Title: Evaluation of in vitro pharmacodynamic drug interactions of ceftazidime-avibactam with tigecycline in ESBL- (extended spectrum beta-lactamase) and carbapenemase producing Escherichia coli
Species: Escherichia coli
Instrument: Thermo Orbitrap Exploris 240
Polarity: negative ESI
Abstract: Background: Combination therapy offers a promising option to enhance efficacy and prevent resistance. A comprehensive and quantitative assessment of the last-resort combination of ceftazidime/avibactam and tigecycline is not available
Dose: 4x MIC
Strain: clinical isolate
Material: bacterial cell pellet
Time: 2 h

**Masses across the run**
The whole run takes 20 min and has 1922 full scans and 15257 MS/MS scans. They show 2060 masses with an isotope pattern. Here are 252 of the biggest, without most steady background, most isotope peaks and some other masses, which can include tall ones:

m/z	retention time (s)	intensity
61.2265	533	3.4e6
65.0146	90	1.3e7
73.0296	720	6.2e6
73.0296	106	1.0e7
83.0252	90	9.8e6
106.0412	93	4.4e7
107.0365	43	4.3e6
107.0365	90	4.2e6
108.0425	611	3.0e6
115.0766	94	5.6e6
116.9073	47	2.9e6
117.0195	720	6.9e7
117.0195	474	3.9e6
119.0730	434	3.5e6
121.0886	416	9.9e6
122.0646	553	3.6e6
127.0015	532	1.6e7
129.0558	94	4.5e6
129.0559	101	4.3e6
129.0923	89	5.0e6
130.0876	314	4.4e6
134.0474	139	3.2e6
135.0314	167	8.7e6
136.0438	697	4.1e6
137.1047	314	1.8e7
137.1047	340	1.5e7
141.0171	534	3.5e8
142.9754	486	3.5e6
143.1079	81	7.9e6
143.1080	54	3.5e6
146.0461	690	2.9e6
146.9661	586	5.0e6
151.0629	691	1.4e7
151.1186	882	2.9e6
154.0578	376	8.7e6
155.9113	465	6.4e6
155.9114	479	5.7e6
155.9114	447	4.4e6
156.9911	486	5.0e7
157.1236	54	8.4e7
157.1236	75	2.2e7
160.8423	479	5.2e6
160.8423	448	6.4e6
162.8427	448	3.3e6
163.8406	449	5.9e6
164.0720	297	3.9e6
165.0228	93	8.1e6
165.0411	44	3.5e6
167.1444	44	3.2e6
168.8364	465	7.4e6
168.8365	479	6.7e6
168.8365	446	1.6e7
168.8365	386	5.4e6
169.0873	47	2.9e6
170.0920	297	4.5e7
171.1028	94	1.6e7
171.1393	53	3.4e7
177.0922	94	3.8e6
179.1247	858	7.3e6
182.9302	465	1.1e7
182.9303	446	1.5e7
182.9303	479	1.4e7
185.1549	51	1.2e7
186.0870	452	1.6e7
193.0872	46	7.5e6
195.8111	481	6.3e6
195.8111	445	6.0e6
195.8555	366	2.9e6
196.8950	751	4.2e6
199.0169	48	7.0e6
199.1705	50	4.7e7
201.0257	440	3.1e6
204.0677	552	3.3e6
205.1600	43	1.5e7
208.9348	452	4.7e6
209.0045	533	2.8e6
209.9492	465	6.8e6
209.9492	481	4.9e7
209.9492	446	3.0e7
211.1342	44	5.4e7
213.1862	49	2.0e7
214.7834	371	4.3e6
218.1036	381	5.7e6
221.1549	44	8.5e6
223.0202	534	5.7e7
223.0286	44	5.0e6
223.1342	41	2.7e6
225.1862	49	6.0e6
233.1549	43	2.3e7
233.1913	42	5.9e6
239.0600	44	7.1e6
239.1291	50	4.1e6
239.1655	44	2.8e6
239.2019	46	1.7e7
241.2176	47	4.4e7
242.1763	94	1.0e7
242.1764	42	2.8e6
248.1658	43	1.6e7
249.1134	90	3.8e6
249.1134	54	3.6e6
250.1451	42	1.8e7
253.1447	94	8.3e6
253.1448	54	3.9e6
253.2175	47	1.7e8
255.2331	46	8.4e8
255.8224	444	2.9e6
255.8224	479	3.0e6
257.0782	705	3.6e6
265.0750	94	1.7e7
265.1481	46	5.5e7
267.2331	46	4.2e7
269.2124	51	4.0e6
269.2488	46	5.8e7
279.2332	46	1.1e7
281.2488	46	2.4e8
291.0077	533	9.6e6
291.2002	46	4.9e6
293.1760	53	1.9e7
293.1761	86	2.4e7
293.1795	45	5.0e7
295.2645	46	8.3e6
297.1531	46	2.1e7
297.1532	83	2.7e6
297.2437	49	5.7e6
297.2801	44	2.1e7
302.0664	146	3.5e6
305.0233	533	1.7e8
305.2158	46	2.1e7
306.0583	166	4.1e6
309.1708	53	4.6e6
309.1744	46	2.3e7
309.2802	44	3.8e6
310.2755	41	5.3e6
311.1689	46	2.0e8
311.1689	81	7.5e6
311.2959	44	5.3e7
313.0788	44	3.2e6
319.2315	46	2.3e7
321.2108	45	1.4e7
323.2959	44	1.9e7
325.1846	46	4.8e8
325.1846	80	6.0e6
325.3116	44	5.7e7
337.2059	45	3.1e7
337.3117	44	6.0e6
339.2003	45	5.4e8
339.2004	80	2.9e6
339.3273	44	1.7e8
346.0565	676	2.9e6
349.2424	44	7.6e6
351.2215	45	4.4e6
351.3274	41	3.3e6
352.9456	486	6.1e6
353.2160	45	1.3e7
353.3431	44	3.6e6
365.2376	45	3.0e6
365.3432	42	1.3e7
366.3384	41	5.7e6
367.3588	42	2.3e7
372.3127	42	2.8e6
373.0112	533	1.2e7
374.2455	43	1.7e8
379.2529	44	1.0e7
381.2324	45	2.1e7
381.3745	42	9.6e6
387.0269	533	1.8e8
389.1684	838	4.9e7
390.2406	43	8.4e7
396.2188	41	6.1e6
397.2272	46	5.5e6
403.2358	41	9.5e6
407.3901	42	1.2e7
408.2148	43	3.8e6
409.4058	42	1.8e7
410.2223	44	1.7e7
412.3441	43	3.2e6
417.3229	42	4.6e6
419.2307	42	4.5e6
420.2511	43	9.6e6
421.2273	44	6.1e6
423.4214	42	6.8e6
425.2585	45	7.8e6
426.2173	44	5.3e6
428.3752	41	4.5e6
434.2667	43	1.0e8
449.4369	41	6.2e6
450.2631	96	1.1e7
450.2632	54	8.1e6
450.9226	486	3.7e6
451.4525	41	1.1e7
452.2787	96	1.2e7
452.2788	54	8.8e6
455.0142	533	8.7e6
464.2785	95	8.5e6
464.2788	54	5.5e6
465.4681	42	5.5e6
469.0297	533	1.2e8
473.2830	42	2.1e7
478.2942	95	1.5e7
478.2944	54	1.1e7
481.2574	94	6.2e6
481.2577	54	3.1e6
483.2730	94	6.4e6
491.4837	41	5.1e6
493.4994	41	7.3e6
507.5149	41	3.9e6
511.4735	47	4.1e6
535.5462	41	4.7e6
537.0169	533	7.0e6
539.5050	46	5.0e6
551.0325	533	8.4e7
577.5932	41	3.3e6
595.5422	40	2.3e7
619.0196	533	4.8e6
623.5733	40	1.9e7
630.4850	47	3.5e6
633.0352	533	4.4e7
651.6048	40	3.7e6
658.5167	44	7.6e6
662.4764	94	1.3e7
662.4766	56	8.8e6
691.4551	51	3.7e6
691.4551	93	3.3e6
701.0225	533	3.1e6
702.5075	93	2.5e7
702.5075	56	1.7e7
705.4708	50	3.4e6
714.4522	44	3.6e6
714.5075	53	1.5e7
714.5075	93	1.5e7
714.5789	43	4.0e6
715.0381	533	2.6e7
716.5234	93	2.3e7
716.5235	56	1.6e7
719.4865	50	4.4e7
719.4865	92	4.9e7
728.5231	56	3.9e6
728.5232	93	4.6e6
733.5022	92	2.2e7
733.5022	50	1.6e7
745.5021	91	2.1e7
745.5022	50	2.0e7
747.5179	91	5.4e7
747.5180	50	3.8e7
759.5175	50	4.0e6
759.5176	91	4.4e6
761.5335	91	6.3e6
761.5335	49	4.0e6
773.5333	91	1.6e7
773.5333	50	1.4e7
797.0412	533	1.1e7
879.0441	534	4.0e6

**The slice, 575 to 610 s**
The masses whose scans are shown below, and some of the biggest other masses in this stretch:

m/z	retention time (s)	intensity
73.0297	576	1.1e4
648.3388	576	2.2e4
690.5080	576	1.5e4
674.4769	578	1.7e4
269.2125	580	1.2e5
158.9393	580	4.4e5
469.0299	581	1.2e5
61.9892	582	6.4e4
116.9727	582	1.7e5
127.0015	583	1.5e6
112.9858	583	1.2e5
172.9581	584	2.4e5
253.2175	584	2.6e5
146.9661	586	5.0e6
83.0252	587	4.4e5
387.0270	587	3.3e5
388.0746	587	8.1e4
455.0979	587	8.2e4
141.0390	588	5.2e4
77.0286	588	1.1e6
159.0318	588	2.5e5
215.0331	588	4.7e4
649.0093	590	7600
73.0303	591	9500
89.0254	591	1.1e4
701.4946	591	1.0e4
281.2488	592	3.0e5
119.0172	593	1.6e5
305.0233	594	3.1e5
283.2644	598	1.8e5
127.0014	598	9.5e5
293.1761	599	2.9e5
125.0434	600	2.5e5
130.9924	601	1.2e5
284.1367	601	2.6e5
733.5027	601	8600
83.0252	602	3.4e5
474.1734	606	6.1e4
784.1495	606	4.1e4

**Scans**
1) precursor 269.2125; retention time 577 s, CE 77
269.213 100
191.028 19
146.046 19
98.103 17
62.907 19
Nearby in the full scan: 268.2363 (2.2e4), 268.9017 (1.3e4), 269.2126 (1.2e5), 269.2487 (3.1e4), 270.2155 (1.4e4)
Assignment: Tentative composition C16H29O3-. This scan alone may not settle the call.

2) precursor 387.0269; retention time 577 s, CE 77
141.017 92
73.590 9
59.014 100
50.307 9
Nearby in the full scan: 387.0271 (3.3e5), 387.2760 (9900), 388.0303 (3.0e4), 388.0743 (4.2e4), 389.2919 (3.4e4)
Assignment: Likely salt cluster ion: C10H15O10Na4-. Confidence 0.95.

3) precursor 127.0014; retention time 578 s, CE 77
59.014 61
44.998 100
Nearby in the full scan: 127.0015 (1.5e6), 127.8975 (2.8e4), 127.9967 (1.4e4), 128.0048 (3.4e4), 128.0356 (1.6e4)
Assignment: Likely salt cluster ion: C3H4O4Na-. Confidence 0.97.

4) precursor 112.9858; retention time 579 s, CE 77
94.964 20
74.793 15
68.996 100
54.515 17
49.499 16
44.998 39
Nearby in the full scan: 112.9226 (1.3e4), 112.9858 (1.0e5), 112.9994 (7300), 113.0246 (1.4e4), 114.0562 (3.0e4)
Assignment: Likely formula C2HF3O2 ([M-H]-, ion C2F3O2-). Much of the strong signal is not assigned to this ion.

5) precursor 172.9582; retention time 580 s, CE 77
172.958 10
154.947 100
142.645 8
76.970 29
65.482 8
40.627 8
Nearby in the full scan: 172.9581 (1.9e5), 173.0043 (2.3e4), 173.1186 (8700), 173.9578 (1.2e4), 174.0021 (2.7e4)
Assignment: Composition C2H5O5S2-; not identified further. This scan alone may not settle the call. Confidence 0.93.
Assigned peaks: 172.958: C2H5O5S2- precursor; 154.947: C2H3O4S2- (loss of H2O); 76.970: CHO2S- (loss of CH4O3S)

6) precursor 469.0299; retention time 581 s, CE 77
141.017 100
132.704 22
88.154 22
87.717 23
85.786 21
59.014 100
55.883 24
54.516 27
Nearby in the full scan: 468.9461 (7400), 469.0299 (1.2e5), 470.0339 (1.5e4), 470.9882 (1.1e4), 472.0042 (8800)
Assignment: Likely salt cluster ion: C12H18O12Na5-. Confidence 0.92.

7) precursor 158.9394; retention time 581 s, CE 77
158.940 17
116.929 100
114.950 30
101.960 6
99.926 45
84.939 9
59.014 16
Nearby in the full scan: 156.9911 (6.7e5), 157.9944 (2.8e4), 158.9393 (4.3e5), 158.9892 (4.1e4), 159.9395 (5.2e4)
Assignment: Likely inorganic or metal-containing ion. Confidence 0.80.

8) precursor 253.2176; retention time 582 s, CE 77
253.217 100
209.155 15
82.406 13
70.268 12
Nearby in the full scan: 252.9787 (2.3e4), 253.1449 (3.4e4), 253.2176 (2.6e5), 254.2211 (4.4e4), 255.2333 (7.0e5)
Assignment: Composition C16H29O2-; not identified further. This scan alone may not settle the call.

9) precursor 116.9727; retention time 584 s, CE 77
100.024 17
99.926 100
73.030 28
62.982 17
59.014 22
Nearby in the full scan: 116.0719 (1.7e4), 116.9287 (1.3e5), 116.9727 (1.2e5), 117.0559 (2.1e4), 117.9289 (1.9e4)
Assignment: No annotation. The spectrum may be mixed.

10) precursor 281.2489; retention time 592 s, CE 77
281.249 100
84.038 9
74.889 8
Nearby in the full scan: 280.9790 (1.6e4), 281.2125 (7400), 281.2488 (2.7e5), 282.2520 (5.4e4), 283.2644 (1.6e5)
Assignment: Tentative composition C18H33O2-. This scan alone may not settle the call.

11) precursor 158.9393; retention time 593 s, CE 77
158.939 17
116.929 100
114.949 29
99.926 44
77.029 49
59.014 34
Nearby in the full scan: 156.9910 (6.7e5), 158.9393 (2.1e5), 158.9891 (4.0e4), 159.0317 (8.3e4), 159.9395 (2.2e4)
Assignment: Likely inorganic or metal-containing ion. Confidence 0.80.

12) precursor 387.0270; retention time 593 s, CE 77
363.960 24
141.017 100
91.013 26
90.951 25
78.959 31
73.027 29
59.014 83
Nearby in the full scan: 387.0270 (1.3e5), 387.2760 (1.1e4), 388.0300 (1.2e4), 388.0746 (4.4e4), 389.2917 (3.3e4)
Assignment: Likely salt cluster ion: C10H15O10Na4-. Confidence 0.84.

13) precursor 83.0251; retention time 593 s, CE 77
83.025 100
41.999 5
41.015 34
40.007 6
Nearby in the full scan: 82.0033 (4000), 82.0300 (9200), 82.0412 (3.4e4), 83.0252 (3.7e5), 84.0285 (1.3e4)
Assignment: Likely formula C3H4N2O ([M-H]-, ion C3H3N2O-). Confidence 0.98.
Assigned peaks: 83.025: C3H3N2O- precursor; 41.999: CNO- (loss of C2H3N)
Ranked candidates for C3H4N2O [M-H]-: N-cyanoacetamide, CC(=O)NC#N: 0.32; none of these: 0.68

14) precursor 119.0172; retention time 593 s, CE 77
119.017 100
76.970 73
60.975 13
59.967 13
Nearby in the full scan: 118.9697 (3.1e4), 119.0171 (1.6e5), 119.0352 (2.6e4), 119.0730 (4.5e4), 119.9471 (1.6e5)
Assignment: Tentative composition C4H7O2S-. Confidence 0.51. Class: Sulfonyls.
Assigned peaks: 119.017: C4H7O2S- precursor; 76.970: CHO2S- (loss of C3H6); 60.975: CHOS- (loss of C3H6O)

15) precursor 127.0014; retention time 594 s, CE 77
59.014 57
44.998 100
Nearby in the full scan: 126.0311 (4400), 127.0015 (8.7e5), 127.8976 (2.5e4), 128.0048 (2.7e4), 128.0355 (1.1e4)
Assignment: Likely salt cluster ion: C3H4O4Na-. This scan alone may not settle the call. Confidence 0.95.

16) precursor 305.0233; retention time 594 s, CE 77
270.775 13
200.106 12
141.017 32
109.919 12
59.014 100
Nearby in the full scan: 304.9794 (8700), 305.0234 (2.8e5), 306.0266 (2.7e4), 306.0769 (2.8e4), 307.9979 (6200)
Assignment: Likely salt cluster ion: C8H12O8Na3-. This scan alone may not settle the call. Confidence 0.95.

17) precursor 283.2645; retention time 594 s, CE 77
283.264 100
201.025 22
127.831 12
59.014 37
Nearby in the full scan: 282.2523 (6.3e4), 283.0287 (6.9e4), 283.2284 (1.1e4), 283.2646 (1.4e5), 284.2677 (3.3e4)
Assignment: Likely formula C18H36O2 ([M-H]-, ion C18H35O2-). Confidence 0.78.
Assigned peaks: 283.264: C18H35O2- precursor; 59.014: C2H3O2-
Ranked candidates for C18H36O2 [M-H]-: Palmityl acetate, CCCCCCCCCCCCCCCCOC(C)=O: 0.34; none of these: 0.66

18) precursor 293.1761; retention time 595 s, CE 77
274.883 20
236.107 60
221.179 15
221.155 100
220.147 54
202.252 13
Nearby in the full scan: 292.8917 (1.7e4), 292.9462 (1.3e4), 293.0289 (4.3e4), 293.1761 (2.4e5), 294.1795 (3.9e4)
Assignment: Composition C17H25O4-; not identified further. This scan alone may not settle the call. Confidence 0.98.
Assigned peaks: 221.155: C14H21O2- (loss of C3H4O2); 220.147: C14H20O2-•

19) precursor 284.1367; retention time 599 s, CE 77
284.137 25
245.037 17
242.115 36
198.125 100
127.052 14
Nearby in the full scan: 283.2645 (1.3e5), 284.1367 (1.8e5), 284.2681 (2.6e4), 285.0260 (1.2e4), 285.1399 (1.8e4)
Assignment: Likely formula C11H19N5O4 ([M-H]-, ion C11H18N5O4-). Confidence 0.99. Class: Carboxylic acids and derivatives.
Assigned peaks: 284.137: C11H18N5O4- precursor; 242.115: C10H16N3O4- (loss of CH2N2); 198.125: C9H16N3O2- (loss of C2H2N2O2); 127.052: C5H7N2O2- (loss of C6H11N3O2)
Ranked candidates for C11H19N5O4 [M-H]-: NC(N)=NCCCC(NC(=O)C1CCC(=O)N1)C(=O)O: 0.49; cyclo(L-arginyl-glutamyl), N=C(N)NCCCC1NC(=O)C(CCC(=O)O)NC1=O: 0.16; none of these: 0.35

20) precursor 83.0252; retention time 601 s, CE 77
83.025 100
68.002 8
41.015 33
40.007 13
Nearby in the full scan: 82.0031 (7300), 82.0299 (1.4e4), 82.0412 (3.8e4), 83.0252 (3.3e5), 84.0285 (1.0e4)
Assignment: Likely formula C3H4N2O ([M-H]-, ion C3H3N2O-). Confidence 0.99.
Assigned peaks: 83.025: C3H3N2O- precursor; 68.002: C2N2O-•
Ranked candidates for C3H4N2O [M-H]-: N-cyanoacetamide, CC(=O)NC#N: 0.43; none of these: 0.57

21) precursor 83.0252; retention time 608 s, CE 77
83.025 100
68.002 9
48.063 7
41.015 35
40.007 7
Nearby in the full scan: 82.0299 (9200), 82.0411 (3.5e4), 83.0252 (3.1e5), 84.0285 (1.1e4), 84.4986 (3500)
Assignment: Likely formula C3H4N2O ([M-H]-, ion C3H3N2O-). Confidence 0.98.
Assigned peaks: 83.025: C3H3N2O- precursor; 68.002: C2N2O-•
Ranked candidates for C3H4N2O [M-H]-: N-cyanoacetamide, CC(=O)NC#N: 0.43; none of these: 0.57

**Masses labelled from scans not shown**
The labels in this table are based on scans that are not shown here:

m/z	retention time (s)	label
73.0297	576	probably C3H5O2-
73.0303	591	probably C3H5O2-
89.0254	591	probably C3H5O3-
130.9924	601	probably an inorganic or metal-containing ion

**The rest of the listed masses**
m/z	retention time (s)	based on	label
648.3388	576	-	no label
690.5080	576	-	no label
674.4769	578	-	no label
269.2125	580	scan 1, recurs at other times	tentatively C16H29O3- (perhaps background, or a peak's tail)
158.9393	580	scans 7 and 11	probably an inorganic or metal-containing ion
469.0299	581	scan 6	probably a salt cluster ion
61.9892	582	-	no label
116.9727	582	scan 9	no label
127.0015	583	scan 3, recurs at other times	probably a salt cluster ion (perhaps background, or a peak's tail)
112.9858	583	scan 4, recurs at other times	probably C2HF3O2 [M-H]- (the spectrum may be mixed) (perhaps background, or a peak's tail)
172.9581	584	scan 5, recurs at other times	probably C2H5O5S2- (perhaps background, or a peak's tail)
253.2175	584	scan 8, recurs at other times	probably C16H29O2- (perhaps background, or a peak's tail)
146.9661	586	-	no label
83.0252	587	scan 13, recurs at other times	probably C3H4N2O [M-H]- (perhaps background, or a peak's tail)
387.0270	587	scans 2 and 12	probably a salt cluster ion
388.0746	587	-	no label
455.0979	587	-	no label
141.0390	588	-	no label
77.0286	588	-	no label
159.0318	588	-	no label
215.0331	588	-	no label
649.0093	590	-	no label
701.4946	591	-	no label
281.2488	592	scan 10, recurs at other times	tentatively C18H33O2- (perhaps background, or a peak's tail)
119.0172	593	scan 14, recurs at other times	tentatively C4H7O2S- (perhaps background, or a peak's tail)
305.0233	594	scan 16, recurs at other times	probably a salt cluster ion (perhaps background, or a peak's tail)
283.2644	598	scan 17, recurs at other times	probably C18H36O2 [M-H]- (perhaps background, or a peak's tail)
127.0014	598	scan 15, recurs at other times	probably a salt cluster ion (perhaps background, or a peak's tail)
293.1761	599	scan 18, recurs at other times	probably C17H25O4- (perhaps background, or a peak's tail)
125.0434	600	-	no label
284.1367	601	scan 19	probably C11H19N5O4 [M-H]-
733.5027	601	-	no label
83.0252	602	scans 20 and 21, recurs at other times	probably C3H4N2O [M-H]- (perhaps background, or a peak's tail)
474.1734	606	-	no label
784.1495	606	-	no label